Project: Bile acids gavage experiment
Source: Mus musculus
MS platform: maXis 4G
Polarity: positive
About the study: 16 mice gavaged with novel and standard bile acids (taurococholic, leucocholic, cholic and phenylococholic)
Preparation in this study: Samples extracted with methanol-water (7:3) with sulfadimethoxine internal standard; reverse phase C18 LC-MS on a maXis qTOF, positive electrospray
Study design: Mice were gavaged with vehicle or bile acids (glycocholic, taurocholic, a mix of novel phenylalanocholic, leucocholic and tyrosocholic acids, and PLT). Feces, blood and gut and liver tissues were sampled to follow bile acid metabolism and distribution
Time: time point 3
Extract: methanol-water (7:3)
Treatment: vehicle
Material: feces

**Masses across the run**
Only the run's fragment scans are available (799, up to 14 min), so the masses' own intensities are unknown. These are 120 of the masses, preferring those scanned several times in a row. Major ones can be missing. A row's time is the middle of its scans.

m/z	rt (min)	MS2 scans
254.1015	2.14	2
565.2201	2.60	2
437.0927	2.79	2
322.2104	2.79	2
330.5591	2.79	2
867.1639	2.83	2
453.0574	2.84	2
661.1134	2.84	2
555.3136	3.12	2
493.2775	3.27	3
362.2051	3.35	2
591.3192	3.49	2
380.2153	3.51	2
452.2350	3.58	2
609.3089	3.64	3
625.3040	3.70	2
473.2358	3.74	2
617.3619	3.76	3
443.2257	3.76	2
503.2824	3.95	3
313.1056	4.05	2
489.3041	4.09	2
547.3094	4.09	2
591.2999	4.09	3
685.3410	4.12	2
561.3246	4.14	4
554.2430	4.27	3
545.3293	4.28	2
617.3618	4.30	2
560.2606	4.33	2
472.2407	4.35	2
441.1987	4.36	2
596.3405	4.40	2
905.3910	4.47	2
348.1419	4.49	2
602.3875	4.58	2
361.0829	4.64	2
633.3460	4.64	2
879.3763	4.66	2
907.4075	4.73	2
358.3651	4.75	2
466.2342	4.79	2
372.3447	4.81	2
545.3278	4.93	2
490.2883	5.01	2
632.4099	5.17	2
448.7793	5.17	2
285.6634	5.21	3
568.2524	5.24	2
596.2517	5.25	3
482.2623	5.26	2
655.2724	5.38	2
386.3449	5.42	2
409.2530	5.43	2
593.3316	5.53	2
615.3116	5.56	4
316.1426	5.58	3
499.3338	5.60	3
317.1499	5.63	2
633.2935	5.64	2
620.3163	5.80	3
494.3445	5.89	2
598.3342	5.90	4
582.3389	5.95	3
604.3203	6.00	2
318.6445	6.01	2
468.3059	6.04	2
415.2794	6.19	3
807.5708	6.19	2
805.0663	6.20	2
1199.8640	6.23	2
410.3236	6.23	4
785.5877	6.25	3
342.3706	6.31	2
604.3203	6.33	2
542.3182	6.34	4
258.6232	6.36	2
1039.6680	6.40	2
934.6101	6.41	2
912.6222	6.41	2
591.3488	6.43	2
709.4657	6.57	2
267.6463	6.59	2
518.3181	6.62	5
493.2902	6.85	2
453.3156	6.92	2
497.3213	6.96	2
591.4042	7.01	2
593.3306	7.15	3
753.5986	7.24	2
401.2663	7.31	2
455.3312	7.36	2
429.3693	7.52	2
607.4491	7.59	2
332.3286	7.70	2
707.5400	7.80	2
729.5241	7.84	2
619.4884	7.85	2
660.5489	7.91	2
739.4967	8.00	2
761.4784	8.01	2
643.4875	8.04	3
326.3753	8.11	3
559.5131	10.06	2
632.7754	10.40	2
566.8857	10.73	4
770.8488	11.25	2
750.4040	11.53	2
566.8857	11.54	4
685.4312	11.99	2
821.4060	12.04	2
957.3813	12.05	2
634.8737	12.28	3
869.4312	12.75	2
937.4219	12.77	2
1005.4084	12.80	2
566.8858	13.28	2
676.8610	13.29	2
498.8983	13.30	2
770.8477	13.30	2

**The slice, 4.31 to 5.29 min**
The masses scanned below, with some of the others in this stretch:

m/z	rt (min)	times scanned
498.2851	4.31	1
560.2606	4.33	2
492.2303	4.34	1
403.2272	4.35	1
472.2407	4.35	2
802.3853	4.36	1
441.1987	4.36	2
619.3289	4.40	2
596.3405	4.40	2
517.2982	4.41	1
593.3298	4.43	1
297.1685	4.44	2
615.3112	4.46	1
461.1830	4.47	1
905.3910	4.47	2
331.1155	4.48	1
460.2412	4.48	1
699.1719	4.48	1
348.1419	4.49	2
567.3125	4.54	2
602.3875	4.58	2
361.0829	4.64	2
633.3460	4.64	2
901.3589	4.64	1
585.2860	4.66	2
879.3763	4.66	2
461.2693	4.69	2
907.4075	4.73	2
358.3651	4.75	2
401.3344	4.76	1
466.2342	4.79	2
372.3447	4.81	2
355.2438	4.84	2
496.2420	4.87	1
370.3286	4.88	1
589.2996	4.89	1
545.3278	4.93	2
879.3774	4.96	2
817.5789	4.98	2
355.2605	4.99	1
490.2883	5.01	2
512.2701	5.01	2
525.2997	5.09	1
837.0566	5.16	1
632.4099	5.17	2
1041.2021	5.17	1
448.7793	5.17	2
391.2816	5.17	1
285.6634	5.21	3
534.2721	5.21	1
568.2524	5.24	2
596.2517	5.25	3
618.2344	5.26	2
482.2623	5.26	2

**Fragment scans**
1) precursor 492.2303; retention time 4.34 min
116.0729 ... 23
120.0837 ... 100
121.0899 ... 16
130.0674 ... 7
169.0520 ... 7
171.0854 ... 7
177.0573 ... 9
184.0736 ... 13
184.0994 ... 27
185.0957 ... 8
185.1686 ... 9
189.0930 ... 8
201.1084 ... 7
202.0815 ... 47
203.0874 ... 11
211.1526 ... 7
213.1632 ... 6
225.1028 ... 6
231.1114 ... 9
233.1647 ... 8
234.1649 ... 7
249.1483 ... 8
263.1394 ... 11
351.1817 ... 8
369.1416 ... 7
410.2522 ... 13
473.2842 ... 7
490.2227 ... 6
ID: No formula scored well. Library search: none.

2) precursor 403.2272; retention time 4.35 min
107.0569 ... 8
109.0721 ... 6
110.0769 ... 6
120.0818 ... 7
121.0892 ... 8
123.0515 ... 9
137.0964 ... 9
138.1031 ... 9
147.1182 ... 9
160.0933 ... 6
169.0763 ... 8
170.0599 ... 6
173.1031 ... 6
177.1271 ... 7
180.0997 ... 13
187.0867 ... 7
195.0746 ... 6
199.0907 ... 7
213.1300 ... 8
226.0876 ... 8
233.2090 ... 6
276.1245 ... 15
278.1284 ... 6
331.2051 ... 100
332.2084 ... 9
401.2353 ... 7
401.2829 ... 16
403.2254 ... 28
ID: Low-mass fragments fit 147.1182 C11H15+, 138.1031 C7H12N3+, 120.0818 C8H10N+. No formula scored well. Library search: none.

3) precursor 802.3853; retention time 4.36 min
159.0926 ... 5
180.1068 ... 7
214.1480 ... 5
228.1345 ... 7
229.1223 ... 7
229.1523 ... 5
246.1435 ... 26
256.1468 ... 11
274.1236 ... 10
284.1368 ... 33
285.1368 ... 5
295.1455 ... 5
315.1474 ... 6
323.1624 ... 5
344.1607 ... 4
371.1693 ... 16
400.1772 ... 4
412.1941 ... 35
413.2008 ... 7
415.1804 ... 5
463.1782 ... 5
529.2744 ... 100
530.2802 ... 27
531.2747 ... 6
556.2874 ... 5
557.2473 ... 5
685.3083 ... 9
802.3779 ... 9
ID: C40H52N9O9+; most likely C40H51N9O9 as [M+H]+. No structure assigned. Likely class: Carboxylic acids and derivatives.
Structure candidates for C40H51N9O9 [M+H]+, most likely first: CC(C)C(NC(=O)C(CCC(N)=O)NC(=O)C(Cc1c[nH]c2ccccc12)NC(=O)C1CCCN1C(=O)C(Cc1c[nH]c2ccccc12)NC(=O)C(N)CO)C(=O)O (in silico) 0.18 | something else 0.82
Peak formulas, by exact mass: 557.2473 = C25H33N8O7+ | 371.1693 = C14H23N6O6+ | 295.1455 = C18H19N2O2+ | 256.1468 = C15H18N3O+ | 159.0926 = C10H11N2+

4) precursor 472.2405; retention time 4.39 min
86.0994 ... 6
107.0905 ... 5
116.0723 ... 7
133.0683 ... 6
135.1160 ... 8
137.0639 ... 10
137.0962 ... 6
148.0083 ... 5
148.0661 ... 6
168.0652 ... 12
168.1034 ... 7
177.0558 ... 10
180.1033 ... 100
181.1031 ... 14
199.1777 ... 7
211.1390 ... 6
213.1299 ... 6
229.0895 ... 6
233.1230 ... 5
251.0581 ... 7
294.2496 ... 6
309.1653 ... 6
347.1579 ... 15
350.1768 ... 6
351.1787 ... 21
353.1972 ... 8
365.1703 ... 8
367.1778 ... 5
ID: Low-mass fragments fit 116.0723 C5H10NO2+. No formula scored well. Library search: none.

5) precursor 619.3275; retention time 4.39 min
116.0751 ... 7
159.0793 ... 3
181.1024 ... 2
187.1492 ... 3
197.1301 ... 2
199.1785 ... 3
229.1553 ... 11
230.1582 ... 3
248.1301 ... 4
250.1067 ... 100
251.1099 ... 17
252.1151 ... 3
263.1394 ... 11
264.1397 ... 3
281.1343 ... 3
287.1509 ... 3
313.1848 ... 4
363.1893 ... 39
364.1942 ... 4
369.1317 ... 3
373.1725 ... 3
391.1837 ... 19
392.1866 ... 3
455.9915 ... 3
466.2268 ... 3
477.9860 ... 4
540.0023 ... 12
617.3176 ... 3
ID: Best ion formula, uncertain: C31H47N4O9+.
Peak formulas, by exact mass: 391.1837 = C15H27N4O8+ | 363.1893 = C14H27N4O7+ | 263.1394 = C14H19N2O3+ | 229.1553 = C11H21N2O3+

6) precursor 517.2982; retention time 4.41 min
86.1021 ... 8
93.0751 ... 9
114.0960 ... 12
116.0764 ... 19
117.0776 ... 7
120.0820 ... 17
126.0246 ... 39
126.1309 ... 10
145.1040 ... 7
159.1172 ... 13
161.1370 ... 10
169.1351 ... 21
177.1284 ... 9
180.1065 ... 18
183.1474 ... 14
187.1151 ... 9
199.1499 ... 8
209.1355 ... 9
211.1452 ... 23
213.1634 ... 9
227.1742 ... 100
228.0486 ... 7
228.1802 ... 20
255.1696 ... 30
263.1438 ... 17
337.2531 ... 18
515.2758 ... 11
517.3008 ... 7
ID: Best ion formula, uncertain: C26H46NO7S+. What was isolated is the M+1 isotope of that ion.

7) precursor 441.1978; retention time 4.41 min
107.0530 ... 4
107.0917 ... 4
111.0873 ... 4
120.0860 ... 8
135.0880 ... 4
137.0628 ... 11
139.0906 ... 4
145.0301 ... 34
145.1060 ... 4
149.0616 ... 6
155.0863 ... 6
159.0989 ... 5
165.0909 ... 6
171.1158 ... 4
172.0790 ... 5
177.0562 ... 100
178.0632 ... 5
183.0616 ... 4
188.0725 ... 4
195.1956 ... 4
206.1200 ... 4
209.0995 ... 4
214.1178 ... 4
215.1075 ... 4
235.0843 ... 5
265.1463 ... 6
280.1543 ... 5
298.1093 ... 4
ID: [M+H]+ of C24H28N2O6; a weak lead is Diferuloyl putrescine, COc1cc(C=CC(=O)NCCCCNC(=O)C=Cc2ccc(O)c(OC)c2)ccc1O or something close to it. Likely class: Cinnamic acids and derivatives.
Structure candidates for C24H28N2O6 [M+H]+, most likely first: Diferuloyl putrescine, COc1cc(C=CC(=O)NCCCCNC(=O)C=Cc2ccc(O)c(OC)c2)ccc1O 0.14 | COc1cc(C=CC(=O)N(CCCCN)C(=O)C=Cc2ccc(O)c(OC)c2)ccc1O 0.03 | something else 0.83
Peak formulas, by exact mass: 280.1543 = C15H22NO4+ (loss of C9H7NO2) | 265.1463 = C15H21O4+ (loss of C9H8N2O2) | 183.0616 = C4H11N2O6+ | 177.0562 = C10H9O3+ | 165.0909 = C10H13O2+ | 155.0863 = C12H11+ | 149.0616 = C9H9O2+ | 145.0301 = C9H5O2+

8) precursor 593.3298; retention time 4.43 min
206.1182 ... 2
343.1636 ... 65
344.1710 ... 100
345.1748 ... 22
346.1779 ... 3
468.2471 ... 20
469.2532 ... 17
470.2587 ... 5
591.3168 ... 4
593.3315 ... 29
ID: C33H45N4O6+; most likely C33H44N4O6 as [M+H]+. No structure assigned. Likely class: Tetrapyrroles and derivatives.
Structure candidates for C33H44N4O6 [M+H]+, most likely first: CCC1=C(C)C(Cc2[nH]c(C=C3N=C(CC4NC(=O)C(C)C4CC)C(C)=C3CCC(=O)O)c(CCC(=O)O)c2C)NC1=O (in silico) 0.16 | something else 0.84
Peak formulas, by exact mass: 593.3315 = precursor | 469.2532 = C30H33N2O3+ | 344.1710 = C14H24N4O6+• | 343.1636 = C14H23N4O6+

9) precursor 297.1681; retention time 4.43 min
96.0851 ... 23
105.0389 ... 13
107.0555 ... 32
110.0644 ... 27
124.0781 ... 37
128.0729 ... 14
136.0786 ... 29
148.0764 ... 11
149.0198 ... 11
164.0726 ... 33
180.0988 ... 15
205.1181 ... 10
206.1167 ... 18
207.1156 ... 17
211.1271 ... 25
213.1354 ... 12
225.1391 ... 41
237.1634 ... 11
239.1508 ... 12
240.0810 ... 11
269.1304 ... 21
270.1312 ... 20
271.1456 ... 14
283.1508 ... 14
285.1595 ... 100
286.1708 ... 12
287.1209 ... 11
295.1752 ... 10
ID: No formula scored well. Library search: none.

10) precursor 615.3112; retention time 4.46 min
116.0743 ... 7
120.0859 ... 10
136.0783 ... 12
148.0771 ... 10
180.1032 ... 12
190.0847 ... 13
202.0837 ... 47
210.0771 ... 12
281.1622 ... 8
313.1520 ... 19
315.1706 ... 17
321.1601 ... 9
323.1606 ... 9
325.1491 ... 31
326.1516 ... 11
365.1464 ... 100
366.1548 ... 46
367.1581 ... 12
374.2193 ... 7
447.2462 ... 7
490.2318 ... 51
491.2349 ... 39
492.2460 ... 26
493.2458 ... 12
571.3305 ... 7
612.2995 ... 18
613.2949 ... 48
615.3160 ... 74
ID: Appears at about the same time as scan 8, and together they fit one molecule, C33H44N4O6, as [M+H]+ there and [M+Na]+ here. Tentatively Urobilinogen, CCC1=C(C)C(Cc2[nH]c(Cc3[nH]c(CC4NC(=O)C(C)=C4CC)c(C)c3CCC(=O)O)c(CCC(=O)O)c2C)NC1=O (C33H44N4O6, [M+Na]+). Likely class: Tetrapyrroles and derivatives.
Structure candidates for C33H44N4O6 [M+Na]+, most likely first: Urobilinogen, CCC1=C(C)C(Cc2[nH]c(Cc3[nH]c(CC4NC(=O)C(C)=C4CC)c(C)c3CCC(=O)O)c(CCC(=O)O)c2C)NC1=O 0.59 | CCC1=C(C)C(Cc2[nH]c(Cc3[nH]c(CC4NC(=O)C(CC)=C4C)c(C)c3CCC(=O)O)c(CCC(=O)O)c2C)NC1=O 0.05 | something else 0.36
Peak formulas, by exact mass: 615.3160 = precursor | 571.3305 = C32H44N4NaO4+ (loss of CO2) | 492.2460 = C32H32N2O3+• | 490.2318 = C26H33N3NaO5+ (loss of C7H11NO) | 325.1491 = C12H22N4NaO5+ | 210.0771 = C10H12NO4+ | 190.0847 = C9H13NNaO2+ | 180.1032 = C10H14NO2+ | 148.0771 = C9H10NO+

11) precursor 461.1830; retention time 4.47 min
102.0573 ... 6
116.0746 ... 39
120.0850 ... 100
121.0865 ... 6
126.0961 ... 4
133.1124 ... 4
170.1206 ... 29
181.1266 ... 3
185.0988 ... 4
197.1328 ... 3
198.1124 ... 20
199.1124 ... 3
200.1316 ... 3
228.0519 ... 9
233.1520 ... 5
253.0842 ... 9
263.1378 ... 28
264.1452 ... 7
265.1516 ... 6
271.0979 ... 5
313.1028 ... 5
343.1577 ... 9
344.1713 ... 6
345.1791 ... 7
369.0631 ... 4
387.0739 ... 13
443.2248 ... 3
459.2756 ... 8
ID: No formula scored well. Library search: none.

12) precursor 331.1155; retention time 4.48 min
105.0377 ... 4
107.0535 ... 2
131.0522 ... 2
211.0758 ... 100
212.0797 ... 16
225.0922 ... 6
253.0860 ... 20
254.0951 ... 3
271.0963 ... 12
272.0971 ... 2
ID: Best ion formula, uncertain: C18H19O6+.
Peak formulas, by exact mass: 271.0963 = C16H15O4+ (loss of C2H4O2) | 253.0860 = C16H13O3+ (loss of C2H6O3) | 225.0922 = C15H13O2+ (loss of C3H6O4) | 211.0758 = C14H11O2+ (loss of C4H8O4)

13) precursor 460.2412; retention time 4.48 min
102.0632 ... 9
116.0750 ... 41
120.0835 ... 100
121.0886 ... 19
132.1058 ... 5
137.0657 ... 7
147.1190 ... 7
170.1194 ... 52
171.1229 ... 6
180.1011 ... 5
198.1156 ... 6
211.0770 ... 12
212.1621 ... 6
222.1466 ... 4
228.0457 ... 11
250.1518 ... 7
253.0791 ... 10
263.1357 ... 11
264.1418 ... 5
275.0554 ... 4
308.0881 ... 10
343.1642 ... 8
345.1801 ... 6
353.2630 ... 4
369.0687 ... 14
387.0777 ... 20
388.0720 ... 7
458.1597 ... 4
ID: Best ion formula, uncertain: C24H34N3O6+. Much of the strong signal is not assigned to this ion.

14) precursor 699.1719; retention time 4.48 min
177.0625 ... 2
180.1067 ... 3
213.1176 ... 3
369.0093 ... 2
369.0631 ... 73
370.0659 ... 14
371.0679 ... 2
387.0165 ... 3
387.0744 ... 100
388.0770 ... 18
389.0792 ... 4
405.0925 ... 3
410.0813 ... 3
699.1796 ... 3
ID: Best ion formula, uncertain: C30H35O19+. This scan alone may not settle the call.
Peak formulas, by exact mass: 699.1796 = precursor | 387.0744 = C19H15O9+ | 369.0631 = C19H13O8+

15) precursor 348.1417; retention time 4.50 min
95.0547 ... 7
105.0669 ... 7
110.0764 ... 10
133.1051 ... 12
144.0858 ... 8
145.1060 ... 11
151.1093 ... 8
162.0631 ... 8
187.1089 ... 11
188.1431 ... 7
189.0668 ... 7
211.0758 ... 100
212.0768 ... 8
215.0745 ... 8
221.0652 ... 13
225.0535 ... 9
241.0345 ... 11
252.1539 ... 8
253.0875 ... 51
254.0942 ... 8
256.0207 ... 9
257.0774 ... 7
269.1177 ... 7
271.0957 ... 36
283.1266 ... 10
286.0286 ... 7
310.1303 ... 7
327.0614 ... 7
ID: Best ion formula, uncertain: C18H22NO6+.
Peak formulas, by exact mass: 310.1303 = C15H20NO6+ (loss of C3H2) | 269.1177 = C17H17O3+ (loss of CH5NO3) | 253.0875 = C16H13O3+ | 211.0758 = C14H11O2+ (loss of C4H11NO4)

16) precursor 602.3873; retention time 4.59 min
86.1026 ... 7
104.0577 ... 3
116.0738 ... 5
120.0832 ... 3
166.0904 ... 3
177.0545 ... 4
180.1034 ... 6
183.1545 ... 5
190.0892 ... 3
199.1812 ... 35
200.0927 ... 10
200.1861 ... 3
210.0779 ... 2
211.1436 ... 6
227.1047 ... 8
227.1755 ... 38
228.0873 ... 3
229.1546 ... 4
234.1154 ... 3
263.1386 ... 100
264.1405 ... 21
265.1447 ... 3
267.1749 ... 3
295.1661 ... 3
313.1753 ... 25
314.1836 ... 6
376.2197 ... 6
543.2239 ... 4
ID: C32H52N5O6+; most likely C32H51N5O6 as [M+H]+. No structure assigned. Likely class: Polypeptides.
Peak formulas, by exact mass: 376.2197 = C15H30N5O6+ | 314.1836 = C13H24N5O4+ | 313.1753 = C13H23N5O4+• | 227.1047 = C10H15N2O4+ | 200.0927 = C9H14NO4+ | 199.1812 = C11H23N2O+ | 180.1034 = C10H14NO2+

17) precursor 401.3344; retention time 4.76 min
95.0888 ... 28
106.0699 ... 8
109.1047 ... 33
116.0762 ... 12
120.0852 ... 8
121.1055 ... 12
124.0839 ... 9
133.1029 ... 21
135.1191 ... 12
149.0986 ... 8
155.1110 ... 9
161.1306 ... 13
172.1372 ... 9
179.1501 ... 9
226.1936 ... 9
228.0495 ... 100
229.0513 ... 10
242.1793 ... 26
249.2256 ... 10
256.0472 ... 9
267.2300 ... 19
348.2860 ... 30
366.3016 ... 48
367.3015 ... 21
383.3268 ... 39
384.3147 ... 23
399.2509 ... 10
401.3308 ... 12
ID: Best ion formula, uncertain: C22H45N2O4+. Much of the strong signal is not assigned to this ion.

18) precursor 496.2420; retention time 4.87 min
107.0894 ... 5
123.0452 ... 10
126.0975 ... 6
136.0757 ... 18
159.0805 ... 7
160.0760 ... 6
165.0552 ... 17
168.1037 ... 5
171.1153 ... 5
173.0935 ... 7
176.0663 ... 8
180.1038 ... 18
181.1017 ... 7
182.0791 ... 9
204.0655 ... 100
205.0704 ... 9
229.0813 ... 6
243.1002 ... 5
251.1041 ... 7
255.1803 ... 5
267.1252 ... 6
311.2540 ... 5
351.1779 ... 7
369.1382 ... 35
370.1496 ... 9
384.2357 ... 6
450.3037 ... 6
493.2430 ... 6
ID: Best ion formula, uncertain: C27H34N3O6+. This scan alone may not settle the call.
Structure candidates for C27H33N3O6 [M+H]+, most likely first: CCOC(=O)c1cccc(N2C(=O)C3C(C(=O)NC4CC4)C4(C)C=CC3(O4)C2C(=O)NC(C)(C)C)c1 0.25 | something else 0.75
Peak formulas, by exact mass: 369.1382 = C24H19NO3+• | 351.1779 = C26H23O+ | 267.1252 = C14H19O5+ | 251.1041 = C12H15N2O4+ | 243.1002 = C10H15N2O5+ | 204.0655 = C11H10NO3+ | 182.0791 = C4H12N3O5+ | 181.1017 = C14H13+ | 180.1038 = C10H14NO2+ | 173.0935 = C7H13N2O3+ | 168.1037 = C9H14NO2+ | 165.0552 = C9H9O3+ | 160.0760 = C10H10NO+ | 159.0805 = C11H11O+ | 136.0757 = C8H10NO+ | 123.0452 = C7H7O2+

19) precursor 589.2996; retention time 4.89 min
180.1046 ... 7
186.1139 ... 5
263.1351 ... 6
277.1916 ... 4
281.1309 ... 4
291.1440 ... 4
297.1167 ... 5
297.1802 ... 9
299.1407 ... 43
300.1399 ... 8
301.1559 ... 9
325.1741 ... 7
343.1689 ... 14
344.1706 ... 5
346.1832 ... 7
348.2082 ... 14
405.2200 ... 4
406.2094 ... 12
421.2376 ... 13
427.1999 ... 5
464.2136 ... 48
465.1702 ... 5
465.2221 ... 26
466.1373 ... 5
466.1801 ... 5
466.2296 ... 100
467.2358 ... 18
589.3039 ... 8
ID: C33H41N4O6+; most likely C33H40N4O6 as [M+H]+. No structure assigned. Likely class: Tetrapyrroles and derivatives.
Structure candidates for C33H40N4O6 [M+H]+, most likely first: CC=C1C(=CC2=NC(=Cc3[nH]c(CC4NC(=O)C(CC)=C4C)c(C)c3CCC(=O)O)C(CCC(=O)O)=C2C)NC(=O)C1C (in silico) 0.12 | something else 0.88
Peak formulas, by exact mass: 589.3039 = precursor | 466.2296 = C30H30N2O3+• | 465.2221 = C30H29N2O3+ | 464.2136 = C30H28N2O3+• | 427.1999 = C22H27N4O5+ (loss of C11H14O) | 348.2082 = C22H26N3O+ | 346.1832 = C23H24NO2+ | 343.1689 = C19H23N2O4+ | 301.1559 = C17H21N2O3+ | 300.1399 = C21H18NO+ | 299.1407 = C17H19N2O3+ | 297.1802 = C10H25N4O6+ | 281.1309 = C17H17N2O2+ | 277.1916 = C16H25N2O2+ | 263.1351 = C9H19N4O5+ | 186.1139 = C9H16NO3+

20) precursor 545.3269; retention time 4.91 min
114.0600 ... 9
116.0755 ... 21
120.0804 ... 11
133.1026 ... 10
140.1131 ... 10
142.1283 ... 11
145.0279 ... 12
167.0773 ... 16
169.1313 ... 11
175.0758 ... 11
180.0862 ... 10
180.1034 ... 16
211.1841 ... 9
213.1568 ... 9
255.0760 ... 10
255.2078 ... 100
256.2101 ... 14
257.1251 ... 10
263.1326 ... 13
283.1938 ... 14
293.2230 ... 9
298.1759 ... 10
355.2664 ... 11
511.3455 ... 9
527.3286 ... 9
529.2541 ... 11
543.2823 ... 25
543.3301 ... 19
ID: Low-mass fragments fit 133.1026 C10H13+. No formula scored well. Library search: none.

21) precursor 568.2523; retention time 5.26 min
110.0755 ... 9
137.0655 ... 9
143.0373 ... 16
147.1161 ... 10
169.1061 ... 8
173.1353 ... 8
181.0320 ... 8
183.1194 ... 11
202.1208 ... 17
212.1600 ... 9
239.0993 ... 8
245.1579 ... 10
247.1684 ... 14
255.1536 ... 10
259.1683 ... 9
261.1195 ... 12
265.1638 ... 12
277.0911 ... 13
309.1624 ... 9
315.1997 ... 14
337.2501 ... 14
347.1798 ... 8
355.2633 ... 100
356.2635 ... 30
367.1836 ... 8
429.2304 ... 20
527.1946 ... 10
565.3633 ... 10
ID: C26H43NNaO9S+; most likely C26H43NO9S as [M+Na]+. No structure assigned. This ion alone may not settle the call.
Peak formulas, by exact mass: 337.2501 = C22H34NaO+ | 265.1638 = C16H25OS+ | 259.1683 = C15H24NaO2+ | 247.1684 = C14H24NaO2+ | 245.1579 = C13H25O2S+ | 202.1208 = C11H17NNaO+ | 183.1194 = C9H20NaS+ | 181.0320 = C9H9O2S+ | 169.1061 = C10H17S+ | 143.0373 = C9H5NO+•

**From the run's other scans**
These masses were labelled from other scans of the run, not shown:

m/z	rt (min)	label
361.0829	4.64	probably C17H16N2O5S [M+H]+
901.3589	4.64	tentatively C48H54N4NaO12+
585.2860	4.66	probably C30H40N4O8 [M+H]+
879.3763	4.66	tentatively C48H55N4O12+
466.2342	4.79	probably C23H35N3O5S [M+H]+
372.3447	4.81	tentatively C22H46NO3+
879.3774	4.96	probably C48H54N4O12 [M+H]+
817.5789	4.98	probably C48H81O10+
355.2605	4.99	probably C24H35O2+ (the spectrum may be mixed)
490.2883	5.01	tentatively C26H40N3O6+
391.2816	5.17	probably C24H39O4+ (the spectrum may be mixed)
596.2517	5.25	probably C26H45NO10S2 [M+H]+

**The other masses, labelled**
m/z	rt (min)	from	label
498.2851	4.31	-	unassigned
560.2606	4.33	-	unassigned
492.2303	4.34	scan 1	unassigned
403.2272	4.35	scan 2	unassigned
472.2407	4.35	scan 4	unassigned
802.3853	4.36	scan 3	probably C40H51N9O9 [M+H]+
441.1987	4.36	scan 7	tentatively Diferuloyl putrescine or an isomer, C24H28N2O6 [M+H]+
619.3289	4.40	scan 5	tentatively C31H47N4O9+
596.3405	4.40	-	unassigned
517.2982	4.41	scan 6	perhaps an isotope peak of C26H46NO7S+
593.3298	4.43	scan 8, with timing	probably [M+H]+ of the molecule that gives 615.3112 (tentatively Urobilinogen)
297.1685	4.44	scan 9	unassigned
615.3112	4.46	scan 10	tentatively Urobilinogen, C33H44N4O6 [M+Na]+
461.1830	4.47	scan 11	unassigned
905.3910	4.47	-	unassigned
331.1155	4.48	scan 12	tentatively C18H19O6+
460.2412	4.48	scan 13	tentatively C24H34N3O6+ (the spectrum may be mixed)
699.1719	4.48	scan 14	tentatively C30H35O19+
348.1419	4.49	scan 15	tentatively C18H22NO6+
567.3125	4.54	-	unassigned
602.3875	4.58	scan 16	probably C32H51N5O6 [M+H]+
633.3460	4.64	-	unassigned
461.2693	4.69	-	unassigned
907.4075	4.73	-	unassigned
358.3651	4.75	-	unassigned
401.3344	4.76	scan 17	tentatively C22H45N2O4+ (the spectrum may be mixed)
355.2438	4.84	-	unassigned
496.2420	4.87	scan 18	tentatively C27H34N3O6+
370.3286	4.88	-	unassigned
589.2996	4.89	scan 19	probably C33H40N4O6 [M+H]+
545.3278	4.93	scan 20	unassigned
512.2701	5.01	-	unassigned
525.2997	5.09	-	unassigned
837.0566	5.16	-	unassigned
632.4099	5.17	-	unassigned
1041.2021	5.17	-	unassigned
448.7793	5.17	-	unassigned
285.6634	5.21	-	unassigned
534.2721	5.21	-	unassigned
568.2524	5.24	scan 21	probably C26H43NO9S [M+Na]+
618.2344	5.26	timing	probably [M+Na]+ of the molecule that gives 596.2517 (C26H45NO10S2)
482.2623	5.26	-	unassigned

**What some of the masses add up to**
- At 4.46 min, 2 masses probably come from one molecule, tentatively Urobilinogen (C33H44N4O6): 615.3112 [M+Na]+ and 593.3298 [M+H]+.
- At 5.25 min, 2 masses probably come from one molecule, C26H45NO10S2: 596.2517 [M+H]+ and 618.2344 [M+Na]+.